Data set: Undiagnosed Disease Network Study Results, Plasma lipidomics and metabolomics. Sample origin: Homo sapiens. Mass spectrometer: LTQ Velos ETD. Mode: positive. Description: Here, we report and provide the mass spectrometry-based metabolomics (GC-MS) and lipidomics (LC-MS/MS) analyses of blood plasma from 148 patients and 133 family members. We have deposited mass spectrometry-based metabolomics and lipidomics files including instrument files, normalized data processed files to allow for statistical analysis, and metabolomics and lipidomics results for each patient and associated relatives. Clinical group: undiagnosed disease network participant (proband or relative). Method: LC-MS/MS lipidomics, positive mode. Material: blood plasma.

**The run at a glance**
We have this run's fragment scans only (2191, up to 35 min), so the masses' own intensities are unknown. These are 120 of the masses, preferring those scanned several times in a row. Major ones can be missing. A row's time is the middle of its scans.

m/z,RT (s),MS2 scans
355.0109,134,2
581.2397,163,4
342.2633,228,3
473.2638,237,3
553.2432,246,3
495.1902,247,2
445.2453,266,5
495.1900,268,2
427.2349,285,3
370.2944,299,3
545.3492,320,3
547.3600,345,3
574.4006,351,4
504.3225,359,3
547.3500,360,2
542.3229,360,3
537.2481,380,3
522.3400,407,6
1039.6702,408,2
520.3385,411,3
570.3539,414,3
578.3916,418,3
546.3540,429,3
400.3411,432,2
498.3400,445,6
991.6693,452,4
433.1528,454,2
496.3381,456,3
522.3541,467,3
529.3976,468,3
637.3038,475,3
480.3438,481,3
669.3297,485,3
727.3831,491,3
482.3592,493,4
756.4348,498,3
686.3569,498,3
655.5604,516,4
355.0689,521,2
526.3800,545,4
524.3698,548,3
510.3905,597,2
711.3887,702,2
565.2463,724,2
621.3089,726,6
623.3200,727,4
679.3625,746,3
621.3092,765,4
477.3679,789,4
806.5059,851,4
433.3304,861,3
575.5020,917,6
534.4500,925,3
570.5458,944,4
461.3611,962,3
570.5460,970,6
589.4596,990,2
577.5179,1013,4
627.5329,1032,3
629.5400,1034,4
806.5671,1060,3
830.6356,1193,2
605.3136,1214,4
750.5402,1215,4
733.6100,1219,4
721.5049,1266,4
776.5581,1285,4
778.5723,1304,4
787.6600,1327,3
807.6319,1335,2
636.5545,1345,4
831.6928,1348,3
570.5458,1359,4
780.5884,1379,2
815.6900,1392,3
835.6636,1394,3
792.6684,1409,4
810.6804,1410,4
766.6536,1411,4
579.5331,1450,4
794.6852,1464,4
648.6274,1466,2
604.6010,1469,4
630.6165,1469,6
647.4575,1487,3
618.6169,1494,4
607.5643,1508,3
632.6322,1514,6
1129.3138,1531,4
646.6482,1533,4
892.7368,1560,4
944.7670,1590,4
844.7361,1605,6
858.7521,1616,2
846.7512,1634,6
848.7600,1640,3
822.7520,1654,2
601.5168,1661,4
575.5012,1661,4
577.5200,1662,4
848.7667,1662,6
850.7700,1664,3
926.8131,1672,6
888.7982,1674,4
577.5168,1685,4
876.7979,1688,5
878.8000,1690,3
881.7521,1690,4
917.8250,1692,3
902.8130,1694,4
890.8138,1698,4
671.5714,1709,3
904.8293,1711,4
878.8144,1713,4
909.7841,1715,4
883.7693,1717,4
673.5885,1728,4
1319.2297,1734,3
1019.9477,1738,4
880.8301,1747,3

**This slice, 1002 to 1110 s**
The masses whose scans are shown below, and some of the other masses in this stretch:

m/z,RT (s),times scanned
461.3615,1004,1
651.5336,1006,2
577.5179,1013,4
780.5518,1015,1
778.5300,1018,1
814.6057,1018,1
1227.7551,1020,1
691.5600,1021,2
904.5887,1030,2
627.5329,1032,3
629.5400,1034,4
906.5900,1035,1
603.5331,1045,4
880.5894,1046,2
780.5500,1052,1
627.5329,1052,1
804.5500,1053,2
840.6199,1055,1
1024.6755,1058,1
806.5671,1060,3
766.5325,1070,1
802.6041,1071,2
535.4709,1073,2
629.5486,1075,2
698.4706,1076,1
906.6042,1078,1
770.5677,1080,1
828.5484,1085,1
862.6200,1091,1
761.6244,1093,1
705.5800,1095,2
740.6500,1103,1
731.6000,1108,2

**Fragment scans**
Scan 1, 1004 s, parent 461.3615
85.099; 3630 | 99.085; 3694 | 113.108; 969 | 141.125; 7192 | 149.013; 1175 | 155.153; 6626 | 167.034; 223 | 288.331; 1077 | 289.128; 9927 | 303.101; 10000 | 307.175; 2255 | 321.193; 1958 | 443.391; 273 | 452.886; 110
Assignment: Best ion formula, uncertain: C29H49O4+. This scan alone may not settle the call. Much of the strong signal is not assigned to this ion.

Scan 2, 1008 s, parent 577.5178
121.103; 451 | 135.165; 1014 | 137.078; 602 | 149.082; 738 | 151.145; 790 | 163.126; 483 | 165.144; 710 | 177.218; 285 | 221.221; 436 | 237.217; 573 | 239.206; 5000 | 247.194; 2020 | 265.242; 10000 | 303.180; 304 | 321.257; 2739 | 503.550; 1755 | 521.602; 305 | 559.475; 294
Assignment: The ion is C37H69O4+. This scan alone may not settle the call. Much of the strong signal is not assigned to this ion.

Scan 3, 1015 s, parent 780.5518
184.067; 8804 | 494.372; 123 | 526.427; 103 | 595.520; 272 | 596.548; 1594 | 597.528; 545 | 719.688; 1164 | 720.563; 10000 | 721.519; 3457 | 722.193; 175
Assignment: Best ion formula, uncertain: C44H79NO8P+. This scan alone may not settle the call.

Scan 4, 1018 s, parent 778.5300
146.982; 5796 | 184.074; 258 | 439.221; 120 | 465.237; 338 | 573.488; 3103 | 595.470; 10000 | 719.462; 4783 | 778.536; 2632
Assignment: Best ion formula, uncertain: C42H78NNaO8P+. Likely class: Glycerophospholipids.
Annotated peaks:
m/z 778.536 precursor
m/z 719.462 C39H69NaO8P+ (C3H9N lost)
m/z 573.488 C37H65O4+
m/z 146.982 C2H5NaO4P+

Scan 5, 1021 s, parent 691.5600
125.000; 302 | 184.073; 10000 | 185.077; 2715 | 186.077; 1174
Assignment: Likely inorganic or metal-containing ion. This scan alone may not settle the call.

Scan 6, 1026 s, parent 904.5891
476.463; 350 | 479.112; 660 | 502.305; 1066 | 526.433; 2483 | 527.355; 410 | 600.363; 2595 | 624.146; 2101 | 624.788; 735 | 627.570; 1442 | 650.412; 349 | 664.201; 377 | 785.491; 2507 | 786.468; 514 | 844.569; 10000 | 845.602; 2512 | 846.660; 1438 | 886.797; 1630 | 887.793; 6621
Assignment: Best ion formula, uncertain: C47H87NO13P+. This scan alone may not settle the call.

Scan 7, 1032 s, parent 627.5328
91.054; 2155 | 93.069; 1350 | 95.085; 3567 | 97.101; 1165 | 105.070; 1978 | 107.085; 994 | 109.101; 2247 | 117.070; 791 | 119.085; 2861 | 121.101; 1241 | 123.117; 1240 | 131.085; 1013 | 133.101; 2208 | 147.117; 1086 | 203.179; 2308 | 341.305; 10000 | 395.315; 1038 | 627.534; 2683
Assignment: Best ion formula, uncertain: C41H71O4+.
Annotated peaks:
m/z 627.534 precursor
m/z 395.315 C24H43O4+
m/z 341.305 C21H41O3+
m/z 203.179 C15H23+
m/z 147.117 C11H15+
m/z 133.101 C10H13+
m/z 131.085 C10H11+
m/z 123.117 C9H15+
m/z 121.101 C9H13+
m/z 119.085 C9H11+
m/z 117.070 C9H9+
m/z 109.101 C8H13+
m/z 107.085 C8H11+
m/z 105.070 C8H9+
m/z 97.101 C7H13+
m/z 95.085 C7H11+
m/z 93.069 C7H9+
m/z 91.054 C7H7+

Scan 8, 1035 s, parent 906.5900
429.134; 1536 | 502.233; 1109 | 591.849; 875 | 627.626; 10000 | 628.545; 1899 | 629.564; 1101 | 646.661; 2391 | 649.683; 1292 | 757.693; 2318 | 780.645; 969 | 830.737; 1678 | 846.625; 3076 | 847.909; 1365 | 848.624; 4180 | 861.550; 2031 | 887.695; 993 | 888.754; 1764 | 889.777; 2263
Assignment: Best ion formula, uncertain: C47H87NO13P+. The selected precursor is its M+2 isotope peak.

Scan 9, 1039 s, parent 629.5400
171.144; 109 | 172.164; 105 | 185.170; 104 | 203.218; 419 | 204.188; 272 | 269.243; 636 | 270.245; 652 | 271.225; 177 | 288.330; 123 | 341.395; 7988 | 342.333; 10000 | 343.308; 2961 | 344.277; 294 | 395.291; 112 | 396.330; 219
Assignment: Best ion formula, uncertain: C41H71O4+. The selected precursor is its M+2 isotope peak.

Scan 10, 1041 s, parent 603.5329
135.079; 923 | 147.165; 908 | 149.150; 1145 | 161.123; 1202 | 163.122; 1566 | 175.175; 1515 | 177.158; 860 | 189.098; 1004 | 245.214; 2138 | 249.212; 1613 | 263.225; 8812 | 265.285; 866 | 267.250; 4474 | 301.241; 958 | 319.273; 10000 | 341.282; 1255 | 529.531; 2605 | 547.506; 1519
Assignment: Best ion formula, uncertain: C39H71O4+. This scan alone may not settle the call.

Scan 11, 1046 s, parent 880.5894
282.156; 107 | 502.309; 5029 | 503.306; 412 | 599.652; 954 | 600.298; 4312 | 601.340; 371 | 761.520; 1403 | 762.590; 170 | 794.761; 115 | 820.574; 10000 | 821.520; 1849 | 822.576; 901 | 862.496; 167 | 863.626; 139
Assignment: Best ion formula, uncertain: C45H87NO13P+. This scan alone may not settle the call.

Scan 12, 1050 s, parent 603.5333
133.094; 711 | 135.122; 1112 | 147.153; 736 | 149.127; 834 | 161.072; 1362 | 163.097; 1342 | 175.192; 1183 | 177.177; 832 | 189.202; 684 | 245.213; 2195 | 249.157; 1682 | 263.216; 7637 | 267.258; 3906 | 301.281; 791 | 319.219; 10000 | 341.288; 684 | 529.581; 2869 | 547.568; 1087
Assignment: The ion is C39H71O4+. This scan alone may not settle the call. Much of the strong signal is not assigned to this ion.

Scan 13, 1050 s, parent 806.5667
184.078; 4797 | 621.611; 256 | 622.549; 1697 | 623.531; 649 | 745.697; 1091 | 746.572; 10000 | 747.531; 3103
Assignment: Best ion formula, uncertain: C46H81NO8P+.

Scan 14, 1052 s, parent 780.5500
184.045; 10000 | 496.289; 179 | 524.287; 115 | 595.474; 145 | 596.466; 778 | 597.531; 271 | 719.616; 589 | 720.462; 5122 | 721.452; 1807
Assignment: Best ion formula, uncertain: C44H79NO8P+.

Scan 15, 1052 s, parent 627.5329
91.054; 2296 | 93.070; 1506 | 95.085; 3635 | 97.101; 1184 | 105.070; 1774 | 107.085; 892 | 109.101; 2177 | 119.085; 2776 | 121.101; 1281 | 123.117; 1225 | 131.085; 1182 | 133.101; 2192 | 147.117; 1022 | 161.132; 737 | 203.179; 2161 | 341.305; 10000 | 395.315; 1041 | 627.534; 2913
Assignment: Best ion formula, uncertain: C41H71O4+.
Annotated peaks:
m/z 627.534 precursor
m/z 395.315 C24H43O4+
m/z 341.305 C21H41O3+
m/z 203.179 C15H23+
m/z 161.132 C12H17+
m/z 147.117 C11H15+
m/z 133.101 C10H13+
m/z 131.085 C10H11+
m/z 123.117 C9H15+
m/z 121.101 C9H13+
m/z 119.085 C9H11+
m/z 109.101 C8H13+
m/z 107.085 C8H11+
m/z 105.070 C8H9+
m/z 97.101 C7H13+
m/z 95.085 C7H11+
m/z 93.070 C7H9+
m/z 91.054 C7H7+

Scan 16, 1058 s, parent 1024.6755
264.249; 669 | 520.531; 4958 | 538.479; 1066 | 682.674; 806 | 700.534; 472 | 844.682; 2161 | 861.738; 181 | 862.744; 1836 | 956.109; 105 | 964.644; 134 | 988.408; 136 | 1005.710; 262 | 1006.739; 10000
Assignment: Best ion formula, uncertain: C52H98NO18+. This scan alone may not settle the call. Much of the strong signal is not assigned to this ion.

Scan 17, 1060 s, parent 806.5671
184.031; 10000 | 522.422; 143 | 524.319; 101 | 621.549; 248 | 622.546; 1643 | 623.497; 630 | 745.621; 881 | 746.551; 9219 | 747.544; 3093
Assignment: Best ion formula, uncertain: C46H81NO8P+. This scan alone may not settle the call.

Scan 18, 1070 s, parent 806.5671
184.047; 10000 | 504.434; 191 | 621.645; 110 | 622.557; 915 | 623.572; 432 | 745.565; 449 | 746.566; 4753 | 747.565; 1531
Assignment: Best ion formula, uncertain: C46H81NO8P+. This scan alone may not settle the call.

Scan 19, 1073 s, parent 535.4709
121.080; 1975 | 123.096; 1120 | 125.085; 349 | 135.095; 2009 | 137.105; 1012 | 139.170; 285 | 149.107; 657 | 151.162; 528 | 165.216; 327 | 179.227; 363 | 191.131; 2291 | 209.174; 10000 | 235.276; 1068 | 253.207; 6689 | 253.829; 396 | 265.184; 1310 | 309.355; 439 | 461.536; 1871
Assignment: The ion is C34H63O4+. This scan alone may not settle the call.

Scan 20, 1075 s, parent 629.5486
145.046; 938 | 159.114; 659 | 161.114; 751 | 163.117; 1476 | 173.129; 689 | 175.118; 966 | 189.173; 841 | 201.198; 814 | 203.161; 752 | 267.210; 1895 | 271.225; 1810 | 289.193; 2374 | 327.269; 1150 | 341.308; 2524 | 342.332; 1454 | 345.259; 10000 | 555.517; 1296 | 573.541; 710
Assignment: Best ion formula, uncertain: C41H73O4+.
Annotated peaks:
m/z 345.259 C26H33+
m/z 271.225 C16H31O3+
m/z 267.210 C20H27+

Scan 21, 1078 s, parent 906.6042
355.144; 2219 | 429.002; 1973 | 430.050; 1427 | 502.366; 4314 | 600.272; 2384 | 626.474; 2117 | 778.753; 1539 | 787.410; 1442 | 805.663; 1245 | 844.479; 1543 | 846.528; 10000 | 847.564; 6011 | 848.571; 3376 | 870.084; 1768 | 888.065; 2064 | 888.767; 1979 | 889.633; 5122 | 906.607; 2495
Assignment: Best ion formula, uncertain: C47H89NO13P+. This ion alone may not settle the call.

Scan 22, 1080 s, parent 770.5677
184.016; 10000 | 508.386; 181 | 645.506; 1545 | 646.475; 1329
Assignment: Best ion formula, uncertain: C43H81NO8P+.
Annotated peaks:
m/z 184.016 C7H7NO3P+

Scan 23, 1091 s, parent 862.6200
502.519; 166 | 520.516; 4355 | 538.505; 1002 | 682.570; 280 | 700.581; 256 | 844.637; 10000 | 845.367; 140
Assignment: The ion is C46H88NO13+. This scan alone may not settle the call. Much of the strong signal is not assigned to this ion.

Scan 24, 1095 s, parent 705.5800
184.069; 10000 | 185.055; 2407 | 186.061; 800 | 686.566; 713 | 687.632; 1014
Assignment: Best ion formula, uncertain: C40H82O7P+. This scan alone may not settle the call. Much of the strong signal is not assigned to this ion.

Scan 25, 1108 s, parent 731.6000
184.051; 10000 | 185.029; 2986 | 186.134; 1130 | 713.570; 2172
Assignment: The ion is C41H84N2O6P+. Likely class: Sphingolipids. This scan alone may not settle the call.
Annotated peaks:
m/z 184.051 C12H8O2+•

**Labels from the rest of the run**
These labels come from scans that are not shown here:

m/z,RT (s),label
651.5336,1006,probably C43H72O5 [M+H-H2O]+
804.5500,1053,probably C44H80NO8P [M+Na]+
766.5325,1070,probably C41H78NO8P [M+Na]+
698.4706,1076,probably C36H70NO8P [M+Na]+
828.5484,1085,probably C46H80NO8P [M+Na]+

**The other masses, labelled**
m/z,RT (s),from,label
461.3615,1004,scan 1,tentatively C29H49O4+ (the spectrum may be mixed)
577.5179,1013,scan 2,probably C37H69O4+ (the spectrum may be mixed)
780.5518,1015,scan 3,tentatively C44H79NO8P+
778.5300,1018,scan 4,tentatively C42H78NNaO8P+
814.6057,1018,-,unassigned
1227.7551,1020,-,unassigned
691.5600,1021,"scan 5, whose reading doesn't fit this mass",unassigned
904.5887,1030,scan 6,tentatively C47H87NO13P+
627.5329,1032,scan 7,tentatively C41H71O4+
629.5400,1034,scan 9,perhaps an isotope peak of C41H71O4+
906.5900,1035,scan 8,perhaps an isotope peak of C47H87NO13P+
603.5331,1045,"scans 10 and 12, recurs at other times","tentatively C39H71O4+ (perhaps background, or a peak's tail)"
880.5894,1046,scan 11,tentatively C45H87NO13P+
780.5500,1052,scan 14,tentatively C44H79NO8P+
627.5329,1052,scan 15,tentatively C41H71O4+
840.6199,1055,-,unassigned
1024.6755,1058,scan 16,tentatively C52H98NO18+ (the spectrum may be mixed)
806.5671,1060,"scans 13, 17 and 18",tentatively C46H81NO8P+
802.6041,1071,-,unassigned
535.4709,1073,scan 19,probably C34H63O4+
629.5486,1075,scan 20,tentatively C41H73O4+
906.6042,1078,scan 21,tentatively C47H89NO13P+
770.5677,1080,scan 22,tentatively C43H81NO8P+
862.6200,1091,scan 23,probably C46H88NO13+ (the spectrum may be mixed)
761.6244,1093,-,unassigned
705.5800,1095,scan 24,tentatively C40H82O7P+ (the spectrum may be mixed)
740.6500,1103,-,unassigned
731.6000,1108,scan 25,probably C41H84N2O6P+